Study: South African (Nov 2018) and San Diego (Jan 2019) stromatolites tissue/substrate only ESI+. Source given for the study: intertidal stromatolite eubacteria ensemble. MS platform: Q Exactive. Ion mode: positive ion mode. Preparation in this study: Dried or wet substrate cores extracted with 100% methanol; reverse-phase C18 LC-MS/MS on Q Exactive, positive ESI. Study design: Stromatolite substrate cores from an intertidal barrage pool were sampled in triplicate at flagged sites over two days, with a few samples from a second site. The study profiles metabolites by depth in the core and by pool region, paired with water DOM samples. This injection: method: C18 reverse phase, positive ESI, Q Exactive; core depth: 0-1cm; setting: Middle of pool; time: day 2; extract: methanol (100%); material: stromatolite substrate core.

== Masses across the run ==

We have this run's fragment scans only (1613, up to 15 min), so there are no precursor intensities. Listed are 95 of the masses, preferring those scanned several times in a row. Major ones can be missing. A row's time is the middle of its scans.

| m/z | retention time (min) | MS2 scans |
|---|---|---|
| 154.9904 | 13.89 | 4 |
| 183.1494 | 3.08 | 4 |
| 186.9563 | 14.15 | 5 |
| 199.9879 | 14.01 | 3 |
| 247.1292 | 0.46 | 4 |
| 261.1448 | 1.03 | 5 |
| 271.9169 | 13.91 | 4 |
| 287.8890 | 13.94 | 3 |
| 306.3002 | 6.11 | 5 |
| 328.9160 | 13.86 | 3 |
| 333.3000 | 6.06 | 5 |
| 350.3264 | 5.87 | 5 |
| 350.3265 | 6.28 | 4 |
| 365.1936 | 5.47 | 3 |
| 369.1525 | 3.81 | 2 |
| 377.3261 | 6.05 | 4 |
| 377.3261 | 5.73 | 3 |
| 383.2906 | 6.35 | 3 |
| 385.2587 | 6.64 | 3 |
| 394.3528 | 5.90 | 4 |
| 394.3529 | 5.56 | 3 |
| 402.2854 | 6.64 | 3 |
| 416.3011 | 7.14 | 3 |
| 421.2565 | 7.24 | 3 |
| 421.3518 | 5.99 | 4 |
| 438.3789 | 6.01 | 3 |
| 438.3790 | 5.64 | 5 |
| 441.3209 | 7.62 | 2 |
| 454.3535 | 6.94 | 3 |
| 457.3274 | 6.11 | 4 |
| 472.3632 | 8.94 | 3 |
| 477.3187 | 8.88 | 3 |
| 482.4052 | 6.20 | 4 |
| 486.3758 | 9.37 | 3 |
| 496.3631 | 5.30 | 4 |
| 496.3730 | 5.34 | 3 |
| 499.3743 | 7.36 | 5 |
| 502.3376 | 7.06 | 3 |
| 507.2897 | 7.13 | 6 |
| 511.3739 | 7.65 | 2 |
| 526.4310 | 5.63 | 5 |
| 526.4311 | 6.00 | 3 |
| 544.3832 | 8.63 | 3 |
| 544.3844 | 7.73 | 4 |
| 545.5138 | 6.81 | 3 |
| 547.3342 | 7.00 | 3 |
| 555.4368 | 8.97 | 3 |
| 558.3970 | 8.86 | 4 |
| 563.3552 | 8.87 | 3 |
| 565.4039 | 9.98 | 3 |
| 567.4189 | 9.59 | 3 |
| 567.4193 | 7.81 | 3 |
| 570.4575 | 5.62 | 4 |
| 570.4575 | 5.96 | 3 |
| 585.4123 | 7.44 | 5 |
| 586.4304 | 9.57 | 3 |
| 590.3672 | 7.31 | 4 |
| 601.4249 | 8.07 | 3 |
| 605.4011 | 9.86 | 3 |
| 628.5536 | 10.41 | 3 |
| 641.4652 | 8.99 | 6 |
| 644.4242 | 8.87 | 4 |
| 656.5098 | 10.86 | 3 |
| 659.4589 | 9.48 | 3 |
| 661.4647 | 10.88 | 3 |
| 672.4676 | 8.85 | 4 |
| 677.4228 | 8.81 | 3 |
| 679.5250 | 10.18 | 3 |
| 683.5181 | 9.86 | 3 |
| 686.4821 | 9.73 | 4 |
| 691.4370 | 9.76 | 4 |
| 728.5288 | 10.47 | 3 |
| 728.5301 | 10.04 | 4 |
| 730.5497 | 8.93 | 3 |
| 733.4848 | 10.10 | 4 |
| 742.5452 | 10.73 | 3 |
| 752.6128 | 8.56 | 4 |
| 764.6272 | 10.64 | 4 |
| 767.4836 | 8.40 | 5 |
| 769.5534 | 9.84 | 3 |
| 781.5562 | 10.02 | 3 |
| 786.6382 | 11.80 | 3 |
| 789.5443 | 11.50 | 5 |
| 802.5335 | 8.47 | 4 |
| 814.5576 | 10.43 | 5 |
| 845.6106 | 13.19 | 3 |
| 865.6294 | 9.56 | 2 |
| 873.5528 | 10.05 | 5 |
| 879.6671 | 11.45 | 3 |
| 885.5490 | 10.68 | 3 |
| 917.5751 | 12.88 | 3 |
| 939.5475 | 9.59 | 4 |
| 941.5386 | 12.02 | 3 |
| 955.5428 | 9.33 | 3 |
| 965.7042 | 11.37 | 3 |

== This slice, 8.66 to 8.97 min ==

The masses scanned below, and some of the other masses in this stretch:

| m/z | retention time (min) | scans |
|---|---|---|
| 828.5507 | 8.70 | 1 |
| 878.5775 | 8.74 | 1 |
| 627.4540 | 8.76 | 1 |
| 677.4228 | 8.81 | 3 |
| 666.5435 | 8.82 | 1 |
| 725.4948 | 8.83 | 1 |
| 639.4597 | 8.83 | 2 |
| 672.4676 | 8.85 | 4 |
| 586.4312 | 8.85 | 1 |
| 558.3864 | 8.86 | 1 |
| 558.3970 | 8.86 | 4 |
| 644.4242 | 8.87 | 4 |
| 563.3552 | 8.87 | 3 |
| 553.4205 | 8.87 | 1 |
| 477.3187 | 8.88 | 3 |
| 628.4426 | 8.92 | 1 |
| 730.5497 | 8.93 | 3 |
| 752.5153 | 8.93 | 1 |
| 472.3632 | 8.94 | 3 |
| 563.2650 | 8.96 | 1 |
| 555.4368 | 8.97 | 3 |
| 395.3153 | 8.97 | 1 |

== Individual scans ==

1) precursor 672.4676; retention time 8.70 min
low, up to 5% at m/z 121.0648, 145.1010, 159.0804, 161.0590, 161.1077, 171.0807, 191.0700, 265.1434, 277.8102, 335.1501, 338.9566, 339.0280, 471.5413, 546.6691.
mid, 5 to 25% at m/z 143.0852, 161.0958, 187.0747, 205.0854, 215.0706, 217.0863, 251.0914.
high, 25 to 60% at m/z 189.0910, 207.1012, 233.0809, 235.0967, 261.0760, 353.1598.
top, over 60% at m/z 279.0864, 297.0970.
Best ion formula, uncertain: C36H66NO10+. Another ion of the same compound would help confirm this.
Peak formulas, by exact mass: 121.0648: C8H9O+; 143.0852: C11H11+; 161.0958: C11H13O+; 187.0747: C12H11O2+; 189.0910: C12H13O2+; 191.0700: C11H11O3+; 205.0854: C12H13O3+; 207.1012: C12H15O3+; 215.0706: C13H11O3+; 217.0863: C13H13O3+; 233.0809: C13H13O4+; 235.0967: C13H15O4+; 251.0914: C13H15O5+; 261.0760: C14H13O5+; 279.0864: C14H15O6+; 297.0970: C14H17O7+; 353.1598: C18H25O7+

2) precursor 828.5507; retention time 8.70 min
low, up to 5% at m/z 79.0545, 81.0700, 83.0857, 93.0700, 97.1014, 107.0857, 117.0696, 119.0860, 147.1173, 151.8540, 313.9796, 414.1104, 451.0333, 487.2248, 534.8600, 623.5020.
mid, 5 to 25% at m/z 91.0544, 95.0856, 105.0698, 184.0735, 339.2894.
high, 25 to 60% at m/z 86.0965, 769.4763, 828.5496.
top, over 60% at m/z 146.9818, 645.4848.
C46H80NNaO8P+; most likely C46H80NO8P as [M+Na]+. No structure assigned. Likely class: Glycerophospholipids.
Peak formulas, by exact mass: 81.0700: C6H9+; 86.0965: C5H12N+; 91.0544: C7H7+; 93.0700: C7H9+; 95.0856: C7H11+; 105.0698: C8H9+; 146.9818: C2H5NaO4P+; 339.2894: C21H39O3+; 769.4763: C43H71NaO8P+; 828.5496: precursor

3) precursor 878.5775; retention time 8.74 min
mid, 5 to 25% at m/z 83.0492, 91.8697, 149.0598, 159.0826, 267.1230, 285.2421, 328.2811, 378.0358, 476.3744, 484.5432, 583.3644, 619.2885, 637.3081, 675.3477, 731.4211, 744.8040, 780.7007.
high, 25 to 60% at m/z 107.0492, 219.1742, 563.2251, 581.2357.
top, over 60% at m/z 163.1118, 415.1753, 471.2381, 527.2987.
C52H80NO10+; most likely C52H76O10 as [M+NH4]+. No structure assigned. Likely class: Benzene and substituted derivatives.
Peak formulas, by exact mass: 83.0492: C5H7O+; 107.0492: C7H7O+; 149.0598: C9H9O2+; 163.1118: C11H15O+; 219.1742: C15H23O+; 267.1230: C14H19O5+; 285.2421: C17H33O3+; 415.1753: C23H27O7+; 471.2381: C27H35O7+; 476.3744: C29H50NO4+; 527.2987: C31H43O7+; 581.2357: C32H37O10+; 583.3644: C35H51O7+

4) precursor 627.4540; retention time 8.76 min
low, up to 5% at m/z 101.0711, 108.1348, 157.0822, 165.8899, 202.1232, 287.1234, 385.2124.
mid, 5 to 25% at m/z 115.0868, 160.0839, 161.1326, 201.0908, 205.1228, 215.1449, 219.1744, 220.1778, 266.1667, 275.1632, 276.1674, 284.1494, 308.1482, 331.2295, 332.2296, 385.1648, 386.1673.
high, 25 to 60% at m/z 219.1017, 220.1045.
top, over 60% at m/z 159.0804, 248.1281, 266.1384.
By mass alone: 161.1326 C12H17+, 115.0868 C5H11N2O+. No confident formula. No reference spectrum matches.

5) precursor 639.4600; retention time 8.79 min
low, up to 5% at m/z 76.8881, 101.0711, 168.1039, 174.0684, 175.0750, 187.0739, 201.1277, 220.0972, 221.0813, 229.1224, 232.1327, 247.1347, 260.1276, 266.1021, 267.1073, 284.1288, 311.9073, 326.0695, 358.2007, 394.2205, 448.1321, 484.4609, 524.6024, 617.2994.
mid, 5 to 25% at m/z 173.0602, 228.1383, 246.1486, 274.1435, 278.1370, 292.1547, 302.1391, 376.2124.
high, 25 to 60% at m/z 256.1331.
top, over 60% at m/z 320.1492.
Formula candidates: C35H63N2O8+ 0.15. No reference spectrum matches.

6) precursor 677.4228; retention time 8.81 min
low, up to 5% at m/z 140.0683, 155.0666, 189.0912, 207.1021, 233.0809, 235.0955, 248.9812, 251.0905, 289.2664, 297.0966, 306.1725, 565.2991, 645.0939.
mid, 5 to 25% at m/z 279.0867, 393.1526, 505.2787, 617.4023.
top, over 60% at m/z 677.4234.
Best ion formula, uncertain: C36H62NaO10+. A better scan would help confirm this.
Peak formulas, by exact mass: 189.0912: C12H13O2+; 207.1021: C12H15O3+; 233.0809: C13H13O4+; 235.0955: C13H15O4+; 279.0867: C14H15O6+; 297.0966: C14H17O7+; 393.1526: C18H26NaO8+; 505.2787: C26H42NaO8+; 565.2991: C28H46NaO10+; 617.4023: C34H58NaO8+; 677.4234: precursor

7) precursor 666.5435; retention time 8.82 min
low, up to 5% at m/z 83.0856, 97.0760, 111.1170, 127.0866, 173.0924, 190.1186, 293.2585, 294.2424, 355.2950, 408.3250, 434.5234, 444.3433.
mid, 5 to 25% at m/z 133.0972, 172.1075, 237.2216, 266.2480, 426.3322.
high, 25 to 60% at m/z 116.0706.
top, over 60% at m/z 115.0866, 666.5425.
Best ion formula, uncertain: C38H72N3O6+.
Peak formulas, by exact mass: 115.0866: C5H11N2O+; 116.0706: C5H10NO2+; 127.0866: C6H11N2O+; 133.0972: C5H13N2O2+; 172.1075: C7H14N3O2+; 237.2216: C16H29O+; 266.2480: C17H32NO+; 294.2424: C18H32NO2+; 355.2950: C20H39N2O3+; 426.3322: C23H44N3O4+; 666.5425: precursor

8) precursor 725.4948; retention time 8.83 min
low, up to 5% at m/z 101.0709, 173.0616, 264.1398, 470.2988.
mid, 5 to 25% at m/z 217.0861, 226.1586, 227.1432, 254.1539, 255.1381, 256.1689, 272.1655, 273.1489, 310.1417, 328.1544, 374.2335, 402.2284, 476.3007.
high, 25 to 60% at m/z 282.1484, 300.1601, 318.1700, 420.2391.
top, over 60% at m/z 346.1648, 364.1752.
Formula candidates: C39H69N2O10+ 0.12. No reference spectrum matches.

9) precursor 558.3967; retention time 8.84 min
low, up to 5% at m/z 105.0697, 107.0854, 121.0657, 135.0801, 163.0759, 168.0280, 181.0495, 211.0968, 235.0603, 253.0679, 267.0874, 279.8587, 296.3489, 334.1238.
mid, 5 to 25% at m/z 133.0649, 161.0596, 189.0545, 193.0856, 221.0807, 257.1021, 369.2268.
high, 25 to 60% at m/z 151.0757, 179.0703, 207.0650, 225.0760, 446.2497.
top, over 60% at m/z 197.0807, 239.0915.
C30H56NO8+; most likely C30H52O8 as [M+NH4]+. No structure assigned.
Peak formulas, by exact mass: 133.0649: C9H9O+; 135.0801: C9H11O+; 151.0757: C9H11O2+; 161.0596: C10H9O2+; 179.0703: C10H11O3+; 189.0545: C11H9O3+; 193.0856: C11H13O3+; 197.0807: C10H13O4+; 207.0650: C11H11O4+; 221.0807: C12H13O4+; 225.0760: C11H13O5+; 239.0915: C12H15O5+; 257.1021: C12H17O6+; 267.0874: C13H15O6+; 369.2268: C20H33O6+

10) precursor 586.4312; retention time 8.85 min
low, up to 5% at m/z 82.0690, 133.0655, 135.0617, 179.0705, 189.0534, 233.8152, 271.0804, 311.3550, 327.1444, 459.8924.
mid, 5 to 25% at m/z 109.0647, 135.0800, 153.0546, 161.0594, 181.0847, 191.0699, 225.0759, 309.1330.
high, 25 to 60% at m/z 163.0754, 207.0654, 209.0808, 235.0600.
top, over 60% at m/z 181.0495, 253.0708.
C32H60NO8+; most likely C32H56O8 as [M+NH4]+. No structure assigned.
Peak formulas, by exact mass: 109.0647: C7H9O+; 135.0800: C9H11O+; 153.0546: C8H9O3+; 161.0594: C10H9O2+; 163.0754: C10H11O2+; 181.0495: C9H9O4+; 191.0699: C11H11O3+; 207.0654: C11H11O4+; 209.0808: C11H13O4+; 225.0759: C11H13O5+; 235.0600: C12H11O5+; 253.0708: C12H13O6+; 271.0804: C12H15O7+; 309.1330: C16H21O6+

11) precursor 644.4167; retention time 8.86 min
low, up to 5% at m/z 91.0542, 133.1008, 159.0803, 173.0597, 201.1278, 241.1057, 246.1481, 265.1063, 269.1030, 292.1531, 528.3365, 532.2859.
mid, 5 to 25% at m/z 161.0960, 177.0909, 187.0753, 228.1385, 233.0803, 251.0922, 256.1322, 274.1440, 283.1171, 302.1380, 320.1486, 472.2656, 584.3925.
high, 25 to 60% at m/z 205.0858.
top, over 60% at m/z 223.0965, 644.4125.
Formula candidates: C37H58NO8+ 0.60. If C37H58NO8+: peaks explained: 584.3925 C35H54NO6+, 320.1486 C17H22NO5+, 302.1380 C17H20NO4+, 283.1171 C14H19O6+, 274.1440 C16H20NO3+, 269.1030 C13H17O6+, 265.1063 C14H17O5+, 256.1322 C16H18NO2+, 251.0922 C13H15O5+, 233.0803 C13H13O4+, 228.1385 C15H18NO+, 223.0965 C12H15O4+, 205.0858 C12H13O3+, 201.1278 C14H17O+, 187.0753 C12H11O2+, 177.0909 C11H13O2+, 173.0597 C11H9O2+, 161.0960 C11H13O+, 159.0803 C11H11O+, 133.1008 C10H13+. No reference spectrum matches.

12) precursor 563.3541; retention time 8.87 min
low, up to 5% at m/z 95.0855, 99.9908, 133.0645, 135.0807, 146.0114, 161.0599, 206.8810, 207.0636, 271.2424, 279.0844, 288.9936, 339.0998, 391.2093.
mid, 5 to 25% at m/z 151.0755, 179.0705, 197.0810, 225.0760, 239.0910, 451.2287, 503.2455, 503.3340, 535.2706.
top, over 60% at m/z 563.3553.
Appears at about the same time as scan 9, and together they fit one molecule, C30H52O8, as [M+NH4]+ there and [M+Na]+ here. That would make the ion C30H52NaO8+.
Peak formulas, by exact mass: 95.0855: C7H11+; 133.0645: C9H9O+; 135.0807: C9H11O+; 151.0755: C9H11O2+; 161.0599: C10H9O2+; 179.0705: C10H11O3+; 197.0810: C10H13O4+; 207.0636: C9H12NaO4+; 225.0760: C11H13O5+; 239.0910: C12H15O5+; 271.2424: C20H31+; 279.0844: C12H16NaO6+; 391.2093: C20H32NaO6+; 451.2287: C22H36NaO8+; 503.3340: C28H48NaO6+; 563.3553: precursor

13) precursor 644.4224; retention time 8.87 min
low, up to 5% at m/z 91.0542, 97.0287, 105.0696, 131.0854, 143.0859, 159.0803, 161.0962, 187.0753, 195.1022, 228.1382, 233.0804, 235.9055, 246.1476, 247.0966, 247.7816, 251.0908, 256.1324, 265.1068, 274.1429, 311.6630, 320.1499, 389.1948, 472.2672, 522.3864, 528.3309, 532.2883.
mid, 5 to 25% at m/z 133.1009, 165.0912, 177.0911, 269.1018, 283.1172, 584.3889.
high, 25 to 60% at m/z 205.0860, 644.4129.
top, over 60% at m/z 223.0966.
Formula candidates: C30H62NO13+ 0.63. If C30H62NO13+: peaks explained: 320.1499 C17H22NO5+, 283.1172 C14H19O6+, 274.1429 C16H20NO3+, 269.1018 C13H17O6+, 265.1068 C14H17O5+, 256.1324 C16H18NO2+, 251.0908 C13H15O5+, 233.0804 C13H13O4+, 223.0966 C12H15O4+, 205.0860 C12H13O3+, 187.0753 C12H11O2+, 177.0911 C11H13O2+, 165.0912 C10H13O2+, 161.0962 C11H13O+, 133.1009 C10H13+. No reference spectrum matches.

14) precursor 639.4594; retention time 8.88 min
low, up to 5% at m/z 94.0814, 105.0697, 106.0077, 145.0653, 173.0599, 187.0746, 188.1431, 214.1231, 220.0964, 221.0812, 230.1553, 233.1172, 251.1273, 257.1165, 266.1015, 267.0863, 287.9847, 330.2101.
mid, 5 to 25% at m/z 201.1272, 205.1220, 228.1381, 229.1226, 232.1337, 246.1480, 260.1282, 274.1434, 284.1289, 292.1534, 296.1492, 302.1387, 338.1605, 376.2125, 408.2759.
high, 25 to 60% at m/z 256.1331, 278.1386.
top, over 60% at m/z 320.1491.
Formula candidates: C35H63N2O8+ 0.16. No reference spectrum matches.

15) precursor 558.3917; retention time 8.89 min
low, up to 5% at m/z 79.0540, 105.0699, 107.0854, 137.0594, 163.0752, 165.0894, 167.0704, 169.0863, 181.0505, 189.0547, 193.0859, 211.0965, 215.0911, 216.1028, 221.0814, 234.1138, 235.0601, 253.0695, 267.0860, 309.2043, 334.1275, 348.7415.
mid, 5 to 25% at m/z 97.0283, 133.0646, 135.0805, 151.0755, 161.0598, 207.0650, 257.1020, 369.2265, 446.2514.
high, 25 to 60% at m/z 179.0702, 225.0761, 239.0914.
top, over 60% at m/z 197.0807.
Formula candidates: C30H57NO6P+ 0.42. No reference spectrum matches.

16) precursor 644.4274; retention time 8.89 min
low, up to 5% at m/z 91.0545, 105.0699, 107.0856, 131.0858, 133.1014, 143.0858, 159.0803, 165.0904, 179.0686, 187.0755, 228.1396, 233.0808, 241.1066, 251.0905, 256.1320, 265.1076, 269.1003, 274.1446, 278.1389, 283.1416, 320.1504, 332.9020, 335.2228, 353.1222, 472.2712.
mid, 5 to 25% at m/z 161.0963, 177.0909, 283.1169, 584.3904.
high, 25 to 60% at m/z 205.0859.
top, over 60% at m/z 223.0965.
Formula candidates: C36H58N3O7+ 0.11. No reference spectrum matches.

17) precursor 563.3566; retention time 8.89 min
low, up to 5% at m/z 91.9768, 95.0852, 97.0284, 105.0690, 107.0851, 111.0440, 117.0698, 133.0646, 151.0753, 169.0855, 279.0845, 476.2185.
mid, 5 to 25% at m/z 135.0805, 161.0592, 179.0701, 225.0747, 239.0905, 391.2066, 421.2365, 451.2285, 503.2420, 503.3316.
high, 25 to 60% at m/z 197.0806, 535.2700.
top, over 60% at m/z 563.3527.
Appears at about the same time as scan 9, and together they fit one molecule, C30H52O8, as [M+NH4]+ there and [M+Na]+ here. So this ion is probably C30H52NaO8+.
Peak formulas, by exact mass: 95.0852: C7H11+; 107.0851: C8H11+; 111.0440: C6H7O2+; 133.0646: C9H9O+; 135.0805: C9H11O+; 151.0753: C9H11O2+; 161.0592: C10H9O2+; 169.0855: C9H13O3+; 179.0701: C10H11O3+; 197.0806: C10H13O4+; 225.0747: C11H13O5+; 239.0905: C12H15O5+; 279.0845: C12H16NaO6+; 451.2285: C22H36NaO8+; 503.3316: C28H48NaO6+; 563.3527: precursor

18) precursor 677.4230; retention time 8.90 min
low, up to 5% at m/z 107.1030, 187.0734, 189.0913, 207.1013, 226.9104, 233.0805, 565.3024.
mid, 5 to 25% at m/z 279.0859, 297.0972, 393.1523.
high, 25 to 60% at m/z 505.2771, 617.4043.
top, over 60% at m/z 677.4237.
Best ion formula, uncertain: C36H62NaO10+. A better scan would help confirm this.
Peak formulas, by exact mass: 187.0734: C10H12NaO2+; 189.0913: C12H13O2+; 207.1013: C12H15O3+; 233.0805: C13H13O4+; 279.0859: C14H15O6+; 297.0972: C14H17O7+; 393.1523: C18H26NaO8+; 505.2771: C26H42NaO8+; 677.4237: precursor

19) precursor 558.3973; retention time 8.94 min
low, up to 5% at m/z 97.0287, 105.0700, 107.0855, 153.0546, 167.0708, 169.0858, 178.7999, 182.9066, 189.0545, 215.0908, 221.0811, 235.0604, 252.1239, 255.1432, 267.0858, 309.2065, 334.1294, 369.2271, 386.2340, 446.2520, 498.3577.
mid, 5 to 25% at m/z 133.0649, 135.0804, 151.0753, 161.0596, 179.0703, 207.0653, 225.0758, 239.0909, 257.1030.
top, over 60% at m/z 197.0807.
C30H56NO8+; most likely C30H52O8 as [M+NH4]+. No structure assigned.
Peak formulas, by exact mass: 133.0649: C9H9O+; 135.0804: C9H11O+; 151.0753: C9H11O2+; 161.0596: C10H9O2+; 169.0858: C9H13O3+; 179.0703: C10H11O3+; 197.0807: C10H13O4+; 207.0653: C11H11O4+; 215.0908: C10H15O5+; 225.0758: C11H13O5+; 239.0909: C12H15O5+; 257.1030: C12H17O6+; 267.0858: C13H15O6+

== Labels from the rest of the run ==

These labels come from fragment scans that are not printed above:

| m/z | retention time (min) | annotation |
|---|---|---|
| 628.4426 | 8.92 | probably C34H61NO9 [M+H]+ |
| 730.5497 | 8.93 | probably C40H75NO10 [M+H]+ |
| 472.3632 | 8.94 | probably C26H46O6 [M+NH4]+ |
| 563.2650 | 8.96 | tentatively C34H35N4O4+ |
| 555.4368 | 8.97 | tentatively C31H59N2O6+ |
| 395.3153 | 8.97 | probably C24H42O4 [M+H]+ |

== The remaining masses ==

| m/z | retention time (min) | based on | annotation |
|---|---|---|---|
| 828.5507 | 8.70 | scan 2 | probably C46H80NO8P [M+Na]+ |
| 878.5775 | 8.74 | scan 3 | probably C52H76O10 [M+NH4]+ |
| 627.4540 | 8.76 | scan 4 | unknown |
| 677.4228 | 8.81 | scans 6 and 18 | tentatively C36H62NaO10+ |
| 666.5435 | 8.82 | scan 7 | tentatively C38H72N3O6+ |
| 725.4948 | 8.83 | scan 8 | unknown |
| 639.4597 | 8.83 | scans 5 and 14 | unknown |
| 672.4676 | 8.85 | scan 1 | tentatively C36H66NO10+ |
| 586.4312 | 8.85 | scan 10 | probably C32H56O8 [M+NH4]+ |
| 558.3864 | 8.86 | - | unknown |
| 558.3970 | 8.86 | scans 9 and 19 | probably C30H52O8 [M+NH4]+ |
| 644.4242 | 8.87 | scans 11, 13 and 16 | unknown |
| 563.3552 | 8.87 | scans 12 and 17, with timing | probably [M+Na]+ of the molecule that gives 558.3970 (C30H52O8) |
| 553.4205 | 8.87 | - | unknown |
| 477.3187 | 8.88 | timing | probably [M+Na]+ of the molecule that gives 472.3632 (C26H46O6) |
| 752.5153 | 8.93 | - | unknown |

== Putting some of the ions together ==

- At 8.86 min, 2 masses probably come from one molecule, C30H52O8: 558.3970 [M+NH4]+ and 563.3552 [M+Na]+.
- At 8.94 min, 2 masses probably come from one molecule, C26H46O6: 472.3632 [M+NH4]+ and 477.3187 [M+Na]+.